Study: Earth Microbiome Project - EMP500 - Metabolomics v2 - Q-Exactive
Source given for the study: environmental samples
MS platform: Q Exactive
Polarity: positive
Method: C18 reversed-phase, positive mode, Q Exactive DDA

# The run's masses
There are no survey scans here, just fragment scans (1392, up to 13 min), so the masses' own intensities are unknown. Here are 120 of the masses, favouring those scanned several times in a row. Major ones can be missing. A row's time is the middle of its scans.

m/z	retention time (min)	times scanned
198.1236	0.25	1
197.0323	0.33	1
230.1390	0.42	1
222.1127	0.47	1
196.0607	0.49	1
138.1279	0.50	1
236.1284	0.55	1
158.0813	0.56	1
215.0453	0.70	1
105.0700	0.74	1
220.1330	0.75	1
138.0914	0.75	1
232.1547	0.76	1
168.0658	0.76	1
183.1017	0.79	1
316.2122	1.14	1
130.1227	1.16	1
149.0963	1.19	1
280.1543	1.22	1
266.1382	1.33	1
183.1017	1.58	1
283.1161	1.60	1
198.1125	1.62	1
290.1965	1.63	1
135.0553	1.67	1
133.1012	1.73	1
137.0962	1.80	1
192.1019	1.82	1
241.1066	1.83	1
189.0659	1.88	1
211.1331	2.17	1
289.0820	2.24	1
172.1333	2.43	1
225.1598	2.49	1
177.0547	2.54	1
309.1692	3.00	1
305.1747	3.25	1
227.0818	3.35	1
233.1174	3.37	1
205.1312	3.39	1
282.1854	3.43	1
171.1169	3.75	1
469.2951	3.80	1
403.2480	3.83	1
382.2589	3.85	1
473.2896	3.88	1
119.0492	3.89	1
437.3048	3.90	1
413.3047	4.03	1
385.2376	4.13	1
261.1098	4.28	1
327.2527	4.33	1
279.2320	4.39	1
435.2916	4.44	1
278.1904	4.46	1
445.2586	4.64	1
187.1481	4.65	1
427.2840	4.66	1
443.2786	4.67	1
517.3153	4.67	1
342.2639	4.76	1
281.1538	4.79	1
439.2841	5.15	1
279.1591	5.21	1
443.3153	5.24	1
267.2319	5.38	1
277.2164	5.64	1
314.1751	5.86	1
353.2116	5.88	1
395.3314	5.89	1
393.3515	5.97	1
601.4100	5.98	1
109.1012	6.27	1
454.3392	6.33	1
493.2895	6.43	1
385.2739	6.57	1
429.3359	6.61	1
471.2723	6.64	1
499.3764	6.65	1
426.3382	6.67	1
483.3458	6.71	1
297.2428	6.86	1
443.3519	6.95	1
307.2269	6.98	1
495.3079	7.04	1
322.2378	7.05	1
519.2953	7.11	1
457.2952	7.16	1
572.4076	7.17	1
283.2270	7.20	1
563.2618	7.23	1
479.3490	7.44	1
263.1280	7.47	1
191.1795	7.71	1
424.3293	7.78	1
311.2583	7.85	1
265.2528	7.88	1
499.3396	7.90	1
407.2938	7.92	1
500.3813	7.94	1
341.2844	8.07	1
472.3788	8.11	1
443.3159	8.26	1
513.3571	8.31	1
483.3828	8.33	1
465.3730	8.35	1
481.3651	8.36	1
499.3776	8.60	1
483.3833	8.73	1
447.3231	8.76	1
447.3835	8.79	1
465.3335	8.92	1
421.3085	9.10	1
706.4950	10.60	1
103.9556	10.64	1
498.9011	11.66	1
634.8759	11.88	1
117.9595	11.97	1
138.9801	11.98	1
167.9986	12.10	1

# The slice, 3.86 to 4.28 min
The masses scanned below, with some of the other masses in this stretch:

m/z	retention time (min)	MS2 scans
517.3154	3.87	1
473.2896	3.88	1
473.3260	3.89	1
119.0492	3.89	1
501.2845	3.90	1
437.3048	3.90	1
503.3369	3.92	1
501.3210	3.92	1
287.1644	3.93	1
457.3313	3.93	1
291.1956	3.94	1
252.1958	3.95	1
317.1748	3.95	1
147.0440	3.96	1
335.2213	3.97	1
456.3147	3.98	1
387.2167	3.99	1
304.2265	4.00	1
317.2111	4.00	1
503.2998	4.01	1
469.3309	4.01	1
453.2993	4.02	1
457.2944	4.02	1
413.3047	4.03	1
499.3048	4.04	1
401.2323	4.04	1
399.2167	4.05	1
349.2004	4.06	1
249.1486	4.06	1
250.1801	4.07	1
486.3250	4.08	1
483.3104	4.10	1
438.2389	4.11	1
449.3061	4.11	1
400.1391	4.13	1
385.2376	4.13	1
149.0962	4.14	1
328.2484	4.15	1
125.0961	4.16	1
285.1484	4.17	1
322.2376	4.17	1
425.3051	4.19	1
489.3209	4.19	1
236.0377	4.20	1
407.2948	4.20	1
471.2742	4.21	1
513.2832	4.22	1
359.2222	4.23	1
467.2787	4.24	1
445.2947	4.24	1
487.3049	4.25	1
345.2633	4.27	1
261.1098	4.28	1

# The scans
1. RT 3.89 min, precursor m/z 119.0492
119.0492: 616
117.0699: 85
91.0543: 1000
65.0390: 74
The ion is C8H7O+. Confidence 1.00.
Peak formulas, by exact mass:
119.0492 precursor
91.0543 C7H7+ (loss of CO)
65.0390 C5H5+ (loss of C3H2O)

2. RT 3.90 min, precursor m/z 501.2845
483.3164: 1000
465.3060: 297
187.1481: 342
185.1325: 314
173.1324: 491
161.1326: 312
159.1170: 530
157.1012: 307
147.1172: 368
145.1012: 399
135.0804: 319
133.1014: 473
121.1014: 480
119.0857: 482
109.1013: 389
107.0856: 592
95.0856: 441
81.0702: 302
Fragments with one fitting formula: 135.0804 C9H11O+, 119.0857 C9H11+, 109.1013 C8H13+, 107.0856 C8H11+, 95.0856 C7H11+, 81.0702 C6H9+. Formula: undetermined. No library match.

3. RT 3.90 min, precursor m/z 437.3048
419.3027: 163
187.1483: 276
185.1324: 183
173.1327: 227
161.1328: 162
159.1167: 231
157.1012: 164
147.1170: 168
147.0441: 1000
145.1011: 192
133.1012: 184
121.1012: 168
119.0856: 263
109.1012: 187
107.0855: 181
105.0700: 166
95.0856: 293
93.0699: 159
The ion is C29H41O3+. Confidence 1.00.
Peak formulas, by exact mass:
185.1324 C14H17+
147.0441 C9H7O2+
119.0856 C9H11+
109.1012 C8H13+
107.0855 C8H11+
105.0700 C8H9+
95.0856 C7H11+
93.0699 C7H9+

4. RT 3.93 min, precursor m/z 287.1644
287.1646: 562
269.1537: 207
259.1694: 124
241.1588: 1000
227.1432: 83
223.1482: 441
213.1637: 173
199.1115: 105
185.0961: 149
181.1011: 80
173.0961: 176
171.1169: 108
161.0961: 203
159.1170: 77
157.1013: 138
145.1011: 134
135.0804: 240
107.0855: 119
The ion is C18H23O3+. Confidence 0.99.
Peak formulas, by exact mass:
287.1646 precursor
269.1537 C18H21O2+ (loss of H2O)
259.1694 C17H23O2+ (loss of CO)
241.1588 C17H21O+ (loss of CH2O2)
227.1432 C16H19O+ (loss of C2H4O2)
223.1482 C17H19+ (loss of CH2O2 + H2O)
213.1637 C16H21+ (loss of C2H2O3)
199.1115 C14H15O+ (loss of C4H8O2)
185.0961 C13H13O+
181.1011 C14H13+
173.0961 C12H13O+
161.0961 C11H13O+
135.0804 C9H11O+
107.0855 C8H11+

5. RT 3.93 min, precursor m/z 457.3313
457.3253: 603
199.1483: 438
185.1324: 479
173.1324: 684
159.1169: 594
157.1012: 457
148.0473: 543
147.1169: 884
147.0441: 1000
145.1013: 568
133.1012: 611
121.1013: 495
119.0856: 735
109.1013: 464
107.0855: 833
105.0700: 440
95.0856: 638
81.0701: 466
Candidate ion formulas, none certain: C29H45O4+ 0.89. Assuming C29H45O4+: fragments: 199.1483 C15H19+, 185.1324 C14H17+, 147.0441 C9H7O2+, 119.0856 C9H11+, 109.1013 C8H13+, 107.0855 C8H11+, 105.0700 C8H9+, 95.0856 C7H11+, 81.0701 C6H9+. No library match.

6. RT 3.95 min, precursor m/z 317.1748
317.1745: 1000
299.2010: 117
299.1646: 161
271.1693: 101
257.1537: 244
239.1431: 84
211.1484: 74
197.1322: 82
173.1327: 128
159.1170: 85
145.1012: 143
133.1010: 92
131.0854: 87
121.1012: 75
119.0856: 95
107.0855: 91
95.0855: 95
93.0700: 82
The ion is C19H25O4+. Confidence 0.99.
Peak formulas, by exact mass:
317.1745 precursor
299.1646 C19H23O3+ (loss of H2O)
271.1693 C18H23O2+ (loss of CH2O2)
257.1537 C17H21O2+ (loss of C2H4O2)
239.1431 C17H19O+ (loss of C2H6O3)
211.1484 C16H19+
197.1322 C15H17+
119.0856 C9H11+
107.0855 C8H11+
95.0855 C7H11+
93.0700 C7H9+

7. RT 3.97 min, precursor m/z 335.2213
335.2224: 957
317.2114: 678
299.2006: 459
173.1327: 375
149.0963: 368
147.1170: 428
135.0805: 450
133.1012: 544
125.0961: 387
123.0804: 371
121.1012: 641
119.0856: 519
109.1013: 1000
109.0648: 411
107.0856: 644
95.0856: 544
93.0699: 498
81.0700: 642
The ion is C20H31O4+. Confidence 1.00.
Peak formulas, by exact mass:
335.2224 precursor
317.2114 C20H29O3+ (loss of H2O)
299.2006 C20H27O2+ (loss of 2 H2O)
149.0963 C10H13O+
135.0805 C9H11O+
125.0961 C8H13O+
123.0804 C8H11O+
119.0856 C9H11+
109.1013 C8H13+
109.0648 C7H9O+
107.0856 C8H11+
95.0856 C7H11+
93.0699 C7H9+
81.0700 C6H9+

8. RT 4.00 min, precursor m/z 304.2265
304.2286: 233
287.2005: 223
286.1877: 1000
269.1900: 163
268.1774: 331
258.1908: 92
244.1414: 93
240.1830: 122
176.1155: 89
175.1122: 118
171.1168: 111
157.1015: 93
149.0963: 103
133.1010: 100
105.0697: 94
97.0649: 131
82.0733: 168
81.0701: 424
Mass differences fit NH3 to 287.2005, H2O + NH3 to 269.1900. Fragments with one fitting formula: 149.0963 C10H13O+, 105.0697 C8H9+, 97.0649 C6H9O+, 81.0701 C6H9+. Formula: undetermined. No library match.

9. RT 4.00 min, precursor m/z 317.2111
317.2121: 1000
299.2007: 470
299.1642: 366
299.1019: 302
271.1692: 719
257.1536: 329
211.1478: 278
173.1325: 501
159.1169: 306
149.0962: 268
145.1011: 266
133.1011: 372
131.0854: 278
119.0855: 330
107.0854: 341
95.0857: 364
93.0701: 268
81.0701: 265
The ion is C20H29O3+. Confidence 1.00.
Peak formulas, by exact mass:
317.2121 precursor
299.2007 C20H27O2+ (loss of H2O)
271.1692 C18H23O2+ (loss of C2H6O)
257.1536 C17H21O2+ (loss of C3H8O)
211.1478 C16H19+
149.0962 C10H13O+
119.0855 C9H11+
107.0854 C8H11+
95.0857 C7H11+
93.0701 C7H9+
81.0701 C6H9+

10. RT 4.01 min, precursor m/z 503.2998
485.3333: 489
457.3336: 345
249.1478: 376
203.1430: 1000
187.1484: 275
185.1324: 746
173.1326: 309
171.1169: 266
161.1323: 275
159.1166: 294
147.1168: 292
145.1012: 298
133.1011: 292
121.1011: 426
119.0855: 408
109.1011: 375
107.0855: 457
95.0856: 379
The ion is C29H43O7+. This scan alone may not settle the call. Confidence 0.95.
Peak formulas, by exact mass:
249.1478 C15H21O3+
203.1430 C14H19O+
185.1324 C14H17+
119.0855 C9H11+
109.1011 C8H13+
107.0855 C8H11+
95.0856 C7H11+

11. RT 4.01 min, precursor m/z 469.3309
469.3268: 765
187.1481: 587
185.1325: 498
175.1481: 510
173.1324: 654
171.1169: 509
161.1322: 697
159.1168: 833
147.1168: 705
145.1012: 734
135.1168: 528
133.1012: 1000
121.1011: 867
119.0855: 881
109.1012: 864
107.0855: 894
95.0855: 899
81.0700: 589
[M+H]+ of C30H44O4; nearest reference CC1(C(=O)O)CCC2(C)CCC3(C)C(=C2C1)CC(=O)C1C2(C)CCC(=O)C(C)(C)C2CCC13C, or a close isomer.
Peak formulas, by exact mass:
469.3268 precursor
119.0855 C9H11+
109.1012 C8H13+
107.0855 C8H11+
95.0855 C7H11+
81.0700 C6H9+

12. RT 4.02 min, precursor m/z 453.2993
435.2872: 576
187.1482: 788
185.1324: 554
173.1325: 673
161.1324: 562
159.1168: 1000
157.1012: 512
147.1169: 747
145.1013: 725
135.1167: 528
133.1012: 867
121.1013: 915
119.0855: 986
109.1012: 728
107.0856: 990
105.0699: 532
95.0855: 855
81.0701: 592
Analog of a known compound (CC1(C(=O)O)CCC2(C)CCC3(C)C(=C2C1)CC(=O)C1C2(C)CCC(=O)C(C)(C)C2CCC13C); mass difference -16.0313, -CH4. That gives C29H40O4 ([M+H]+). The link is tentative.
Peak formulas, by exact mass:
119.0855 C9H11+
109.1012 C8H13+
107.0856 C8H11+
105.0699 C8H9+
95.0855 C7H11+
81.0701 C6H9+

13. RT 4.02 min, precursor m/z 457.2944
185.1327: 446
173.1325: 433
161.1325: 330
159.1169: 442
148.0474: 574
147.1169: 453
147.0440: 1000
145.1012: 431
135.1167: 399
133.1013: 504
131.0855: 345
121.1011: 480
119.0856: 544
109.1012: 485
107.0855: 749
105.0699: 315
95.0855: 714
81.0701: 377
C28H41O5+; most likely C28H40O5 as [M+H]+. No structure assigned. Confidence 0.79.
Peak formulas, by exact mass:
185.1327 C14H17+
147.0440 C9H7O2+
119.0856 C9H11+
109.1012 C8H13+
107.0855 C8H11+
105.0699 C8H9+
95.0855 C7H11+
81.0701 C6H9+

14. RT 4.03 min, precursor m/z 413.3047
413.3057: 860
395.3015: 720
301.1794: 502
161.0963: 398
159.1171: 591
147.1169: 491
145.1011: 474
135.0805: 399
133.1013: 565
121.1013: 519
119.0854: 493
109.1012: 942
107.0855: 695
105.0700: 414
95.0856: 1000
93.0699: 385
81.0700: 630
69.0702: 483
The ion is C27H41O3+. Confidence 0.99.
Peak formulas, by exact mass:
413.3057 precursor
301.1794 C19H25O3+
161.0963 C11H13O+
135.0805 C9H11O+
119.0854 C9H11+
109.1012 C8H13+
107.0855 C8H11+
105.0700 C8H9+
95.0856 C7H11+
93.0699 C7H9+
81.0700 C6H9+
69.0702 C5H9+

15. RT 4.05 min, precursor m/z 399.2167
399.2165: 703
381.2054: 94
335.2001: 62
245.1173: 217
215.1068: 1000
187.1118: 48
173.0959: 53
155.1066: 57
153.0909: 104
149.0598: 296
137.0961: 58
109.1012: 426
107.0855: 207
The ion is C24H31O5+. Confidence 1.00.
Peak formulas, by exact mass:
399.2165 precursor
381.2054 C24H29O4+ (loss of H2O)
335.2001 C23H27O2+ (loss of CH2O2 + H2O)
245.1173 C15H17O3+
215.1068 C14H15O2+
187.1118 C13H15O+
173.0959 C12H13O+
155.1066 C9H15O2+
153.0909 C9H13O2+
149.0598 C9H9O2+
137.0961 C9H13O+
109.1012 C8H13+
107.0855 C8H11+

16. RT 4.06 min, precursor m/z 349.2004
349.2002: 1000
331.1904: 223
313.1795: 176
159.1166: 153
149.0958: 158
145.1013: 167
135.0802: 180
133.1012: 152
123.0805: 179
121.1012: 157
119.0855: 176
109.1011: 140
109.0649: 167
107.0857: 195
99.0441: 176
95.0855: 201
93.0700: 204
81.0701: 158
Best ion formula, uncertain: C20H29O5+. Confidence 0.64.
Peak formulas, by exact mass:
349.2002 precursor
331.1904 C20H27O4+ (loss of H2O)
313.1795 C20H25O3+ (loss of 2 H2O)
149.0958 C10H13O+
135.0802 C9H11O+
123.0805 C8H11O+
119.0855 C9H11+
109.1011 C8H13+
109.0649 C7H9O+
107.0857 C8H11+
99.0441 C5H7O2+
95.0855 C7H11+
93.0700 C7H9+
81.0701 C6H9+

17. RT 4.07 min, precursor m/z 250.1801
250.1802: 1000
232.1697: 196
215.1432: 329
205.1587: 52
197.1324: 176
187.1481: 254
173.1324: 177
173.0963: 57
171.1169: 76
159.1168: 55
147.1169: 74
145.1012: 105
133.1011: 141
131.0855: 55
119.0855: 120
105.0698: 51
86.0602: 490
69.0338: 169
The ion is C15H24NO2+. Confidence 1.00.
Peak formulas, by exact mass:
250.1802 precursor
232.1697 C15H22NO+ (loss of H2O)
215.1432 C15H19O+ (loss of H2O + NH3)
205.1587 C14H21O+ (loss of CH3NO)
197.1324 C15H17+ (loss of 2 H2O + NH3)
173.0963 C12H13O+
119.0855 C9H11+
105.0698 C8H9+
86.0602 C4H8NO+
69.0338 C4H5O+

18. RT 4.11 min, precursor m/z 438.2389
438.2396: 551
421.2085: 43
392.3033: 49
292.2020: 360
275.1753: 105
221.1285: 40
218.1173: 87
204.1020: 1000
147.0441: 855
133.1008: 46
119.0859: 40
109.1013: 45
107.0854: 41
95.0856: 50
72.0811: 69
[M+H]+ of C25H31N3O4; best candidate, uncertain: Dicoumaroyl Spermidine, O=C(C=Cc1ccc(O)cc1)NCCCCNCCCNC(=O)C=Cc1ccc(O)cc1. Confidence 0.50.
Candidates for C25H31N3O4 [M+H]+, with the chance of each:
Dicoumaroyl Spermidine, O=C(C=Cc1ccc(O)cc1)NCCCCNCCCNC(=O)C=Cc1ccc(O)cc1 (50%)
O=C1CC(c2ccc(O)cc2)NCCCN(C(=O)C=Cc2ccc(O)cc2)CCCCN1 (9%)
O=C1CC(c2ccc(O)cc2)NCCCCN(C(=O)C=Cc2ccc(O)cc2)CCCN1 (in silico) (3%)
something else (38%)
Peak formulas, by exact mass:
438.2396 precursor
292.2020 C16H26N3O2+
275.1753 C16H23N2O2+
221.1285 C12H17N2O2+
218.1173 C13H16NO2+
204.1020 C12H14NO2+
147.0441 C9H7O2+
119.0859 C9H11+
109.1013 C8H13+
107.0854 C8H11+
95.0856 C7H11+
72.0811 C4H10N+

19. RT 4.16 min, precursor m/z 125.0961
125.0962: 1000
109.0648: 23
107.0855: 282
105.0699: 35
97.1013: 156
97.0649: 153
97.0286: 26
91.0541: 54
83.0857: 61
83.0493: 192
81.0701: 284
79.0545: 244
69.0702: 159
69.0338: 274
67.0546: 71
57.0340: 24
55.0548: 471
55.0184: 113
The ion is C8H13O+. Confidence 0.99.
Peak formulas, by exact mass:
125.0962 precursor
109.0648 C7H9O+ (loss of CH4)
107.0855 C8H11+ (loss of H2O)
97.1013 C7H13+ (loss of CO)
97.0649 C6H9O+ (loss of C2H4)
91.0541 C7H7+
83.0857 C6H11+ (loss of C2H2O)
83.0493 C5H7O+ (loss of C3H6)
81.0701 C6H9+ (loss of C2H4O)
79.0545 C6H7+ (loss of C2H6O)
69.0702 C5H9+ (loss of C3H4O)
69.0338 C4H5O+ (loss of C4H8)
67.0546 C5H7+ (loss of C3H6O)
57.0340 C3H5O+ (loss of C5H8)
55.0548 C4H7+ (loss of C4H6O)
55.0184 C3H3O+ (loss of C5H10)

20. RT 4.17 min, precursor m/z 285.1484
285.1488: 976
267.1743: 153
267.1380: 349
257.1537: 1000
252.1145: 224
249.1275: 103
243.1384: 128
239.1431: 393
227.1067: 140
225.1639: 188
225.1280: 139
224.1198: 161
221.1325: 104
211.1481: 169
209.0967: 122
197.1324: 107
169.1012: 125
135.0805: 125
The ion is C18H21O3+. Confidence 1.00.
Peak formulas, by exact mass:
285.1488 precursor
267.1380 C18H19O2+ (loss of H2O)
257.1537 C17H21O2+ (loss of CO)
252.1145 C17H16O2+•
249.1275 C18H17O+ (loss of 2 H2O)
243.1384 C16H19O2+ (loss of C2H2O)
239.1431 C17H19O+ (loss of CH2O2)
227.1067 C15H15O2+ (loss of C3H6O)
225.1280 C16H17O+ (loss of C2H4O2)
224.1198 C16H16O+•
221.1325 C17H17+ (loss of CH2O2 + H2O)
211.1481 C16H19+ (loss of C2H2O3)
209.0967 C15H13O+ (loss of C3H8O2)
197.1324 C15H17+ (loss of C3H4O3)
169.1012 C13H13+
135.0805 C9H11O+

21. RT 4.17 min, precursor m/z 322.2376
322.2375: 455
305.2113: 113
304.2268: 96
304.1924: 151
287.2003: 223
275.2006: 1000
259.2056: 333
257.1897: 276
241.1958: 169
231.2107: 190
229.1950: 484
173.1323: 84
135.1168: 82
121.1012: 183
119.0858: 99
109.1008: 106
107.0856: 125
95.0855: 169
The ion is C19H32NO3+. Confidence 0.99.
Peak formulas, by exact mass:
322.2375 precursor
305.2113 C19H29O3+ (loss of NH3)
304.2268 C19H30NO2+ (loss of H2O)
287.2003 C19H27O2+ (loss of H2O + NH3)
275.2006 C18H27O2+ (loss of CH5NO)
259.2056 C18H27O+ (loss of CH5NO2)
257.1897 C18H25O+
241.1958 C18H25+
231.2107 C17H27+ (loss of C2H5NO3)
229.1950 C17H25+ (loss of C2H7NO3)
119.0858 C9H11+
109.1008 C8H13+
107.0856 C8H11+
95.0855 C7H11+

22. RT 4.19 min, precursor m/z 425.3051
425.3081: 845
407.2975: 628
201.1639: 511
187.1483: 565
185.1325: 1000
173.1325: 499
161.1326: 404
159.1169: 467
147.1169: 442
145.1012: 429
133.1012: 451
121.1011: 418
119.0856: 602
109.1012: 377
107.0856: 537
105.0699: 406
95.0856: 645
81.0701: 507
Fragments with one fitting formula: 119.0856 C9H11+, 109.1012 C8H13+, 107.0856 C8H11+, 105.0699 C8H9+, 95.0856 C7H11+, 81.0701 C6H9+. Formula: undetermined. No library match.

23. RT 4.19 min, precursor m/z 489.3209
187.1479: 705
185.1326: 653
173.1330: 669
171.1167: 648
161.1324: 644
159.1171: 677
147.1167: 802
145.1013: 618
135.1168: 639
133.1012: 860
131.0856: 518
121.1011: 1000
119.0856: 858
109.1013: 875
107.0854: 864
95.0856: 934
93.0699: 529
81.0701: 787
Best ion formula, uncertain: C29H45O6+. Another ion of the same compound would help confirm this. Confidence 0.88.
Peak formulas, by exact mass:
185.1326 C14H17+
119.0856 C9H11+
109.1013 C8H13+
107.0854 C8H11+
95.0856 C7H11+
93.0699 C7H9+
81.0701 C6H9+

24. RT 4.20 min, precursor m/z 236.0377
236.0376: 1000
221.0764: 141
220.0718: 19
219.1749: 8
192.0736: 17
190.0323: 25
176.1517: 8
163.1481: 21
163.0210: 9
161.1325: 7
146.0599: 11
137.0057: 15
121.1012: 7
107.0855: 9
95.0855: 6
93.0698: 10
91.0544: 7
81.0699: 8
Mass differences fit CH2O2 to 190.0323. Fragments with one fitting formula: 93.0698 C7H9+, 91.0544 C7H7+. Formula: undetermined. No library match.

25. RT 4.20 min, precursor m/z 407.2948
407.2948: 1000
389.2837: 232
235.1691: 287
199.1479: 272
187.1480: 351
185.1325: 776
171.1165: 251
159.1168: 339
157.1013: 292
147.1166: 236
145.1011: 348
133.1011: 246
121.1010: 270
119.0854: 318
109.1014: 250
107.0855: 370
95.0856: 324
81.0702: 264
Best ion formula, uncertain: C28H39O2+. Confidence 0.90.
Peak formulas, by exact mass:
407.2948 precursor
389.2837 C28H37O+ (loss of H2O)
235.1691 C15H23O2+
199.1479 C15H19+
185.1325 C14H17+
119.0854 C9H11+
109.1014 C8H13+
107.0855 C8H11+
95.0856 C7H11+
81.0702 C6H9+

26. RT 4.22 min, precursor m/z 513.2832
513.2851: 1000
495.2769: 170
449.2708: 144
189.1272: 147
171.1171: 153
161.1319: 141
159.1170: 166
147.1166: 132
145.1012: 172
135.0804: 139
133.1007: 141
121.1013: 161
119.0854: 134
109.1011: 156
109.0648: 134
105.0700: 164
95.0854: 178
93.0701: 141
Best ion formula, uncertain: C28H42NaO7+. Another ion of the same compound would help confirm this. Confidence 0.65.
Peak formulas, by exact mass:
513.2851 precursor
189.1272 C13H17O+
135.0804 C9H11O+
119.0854 C9H11+
109.1011 C8H13+
109.0648 C7H9O+
105.0700 C8H9+
95.0854 C7H11+
93.0701 C7H9+

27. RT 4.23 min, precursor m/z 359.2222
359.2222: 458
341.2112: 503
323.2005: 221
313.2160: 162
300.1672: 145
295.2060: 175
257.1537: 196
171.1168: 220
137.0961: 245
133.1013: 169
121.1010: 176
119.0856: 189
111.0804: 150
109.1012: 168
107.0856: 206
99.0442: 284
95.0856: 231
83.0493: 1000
The ion is C22H31O4+. Confidence 1.00.
Peak formulas, by exact mass:
359.2222 precursor
341.2112 C22H29O3+ (loss of H2O)
323.2005 C22H27O2+ (loss of 2 H2O)
313.2160 C21H29O2+ (loss of CH2O2)
295.2060 C21H27O+ (loss of CH2O2 + H2O)
257.1537 C17H21O2+
137.0961 C9H13O+
119.0856 C9H11+
111.0804 C7H11O+
109.1012 C8H13+
107.0856 C8H11+
99.0442 C5H7O2+
95.0856 C7H11+
83.0493 C5H7O+

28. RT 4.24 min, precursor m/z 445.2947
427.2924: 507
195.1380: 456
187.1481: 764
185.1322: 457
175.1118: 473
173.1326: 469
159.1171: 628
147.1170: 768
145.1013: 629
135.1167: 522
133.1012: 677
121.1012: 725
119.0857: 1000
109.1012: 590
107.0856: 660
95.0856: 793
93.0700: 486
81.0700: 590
C27H41O5+; most likely C27H40O5 as [M+H]+. No structure assigned. Confidence 0.72.
Peak formulas, by exact mass:
195.1380 C12H19O2+
185.1322 C14H17+
175.1118 C12H15O+
119.0857 C9H11+
109.1012 C8H13+
107.0856 C8H11+
95.0856 C7H11+
93.0700 C7H9+
81.0700 C6H9+

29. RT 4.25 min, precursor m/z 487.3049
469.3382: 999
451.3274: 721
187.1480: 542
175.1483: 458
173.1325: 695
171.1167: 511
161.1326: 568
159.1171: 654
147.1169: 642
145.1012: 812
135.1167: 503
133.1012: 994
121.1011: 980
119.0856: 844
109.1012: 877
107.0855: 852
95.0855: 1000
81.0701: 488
Best ion formula, uncertain: C29H43O6+. Confidence 0.74.
Peak formulas, by exact mass:
119.0856 C9H11+
109.1012 C8H13+
107.0855 C8H11+
95.0855 C7H11+
81.0701 C6H9+

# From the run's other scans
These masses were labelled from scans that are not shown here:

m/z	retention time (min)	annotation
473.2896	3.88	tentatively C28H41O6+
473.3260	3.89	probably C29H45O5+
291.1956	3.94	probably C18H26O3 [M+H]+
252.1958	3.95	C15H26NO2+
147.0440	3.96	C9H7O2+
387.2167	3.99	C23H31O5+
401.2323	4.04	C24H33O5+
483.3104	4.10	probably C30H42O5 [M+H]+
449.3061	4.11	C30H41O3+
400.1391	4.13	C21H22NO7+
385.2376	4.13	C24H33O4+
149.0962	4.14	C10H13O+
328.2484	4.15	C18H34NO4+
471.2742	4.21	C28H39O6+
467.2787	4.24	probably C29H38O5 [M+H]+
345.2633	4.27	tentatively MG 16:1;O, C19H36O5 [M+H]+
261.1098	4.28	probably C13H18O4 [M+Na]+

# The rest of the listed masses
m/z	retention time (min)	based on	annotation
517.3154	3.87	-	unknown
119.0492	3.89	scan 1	C8H7O+
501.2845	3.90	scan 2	unknown
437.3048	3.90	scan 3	C29H41O3+
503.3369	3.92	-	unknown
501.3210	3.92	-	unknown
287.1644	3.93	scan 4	C18H23O3+
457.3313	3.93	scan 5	unknown
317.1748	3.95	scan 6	C19H25O4+
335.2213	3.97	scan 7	C20H31O4+
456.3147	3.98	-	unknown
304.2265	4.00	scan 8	unknown
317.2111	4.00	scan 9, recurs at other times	C20H29O3+ (perhaps background, or a peak's tail)
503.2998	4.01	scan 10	probably C29H43O7+
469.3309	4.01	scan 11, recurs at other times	tentatively CC1(C(=O)O)CCC2(C)CCC3(C)C(=C2C1)CC(=O)C1C2(C)CCC(=O)C(C)(C)C2CCC13C or an isomer, C30H44O4 [M+H]+ (perhaps background, or a peak's tail)
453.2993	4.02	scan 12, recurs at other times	probably C29H40O4 [M+H]+ (perhaps background, or a peak's tail)
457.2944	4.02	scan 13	probably C28H40O5 [M+H]+
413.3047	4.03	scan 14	C27H41O3+
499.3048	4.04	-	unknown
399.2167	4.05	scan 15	C24H31O5+
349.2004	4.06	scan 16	tentatively C20H29O5+
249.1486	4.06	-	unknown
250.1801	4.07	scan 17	C15H24NO2+
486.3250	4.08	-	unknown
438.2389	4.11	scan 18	tentatively Dicoumaroyl Spermidine, C25H31N3O4 [M+H]+
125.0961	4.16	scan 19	C8H13O+
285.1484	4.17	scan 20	C18H21O3+
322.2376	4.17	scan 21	C19H32NO3+
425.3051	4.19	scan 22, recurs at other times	unknown (perhaps background, or a peak's tail)
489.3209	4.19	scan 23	tentatively C29H45O6+
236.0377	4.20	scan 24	unknown
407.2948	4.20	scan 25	tentatively C28H39O2+
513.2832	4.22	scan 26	tentatively C28H42NaO7+
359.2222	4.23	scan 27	C22H31O4+
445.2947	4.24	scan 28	probably C27H40O5 [M+H]+
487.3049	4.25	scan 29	tentatively C29H43O6+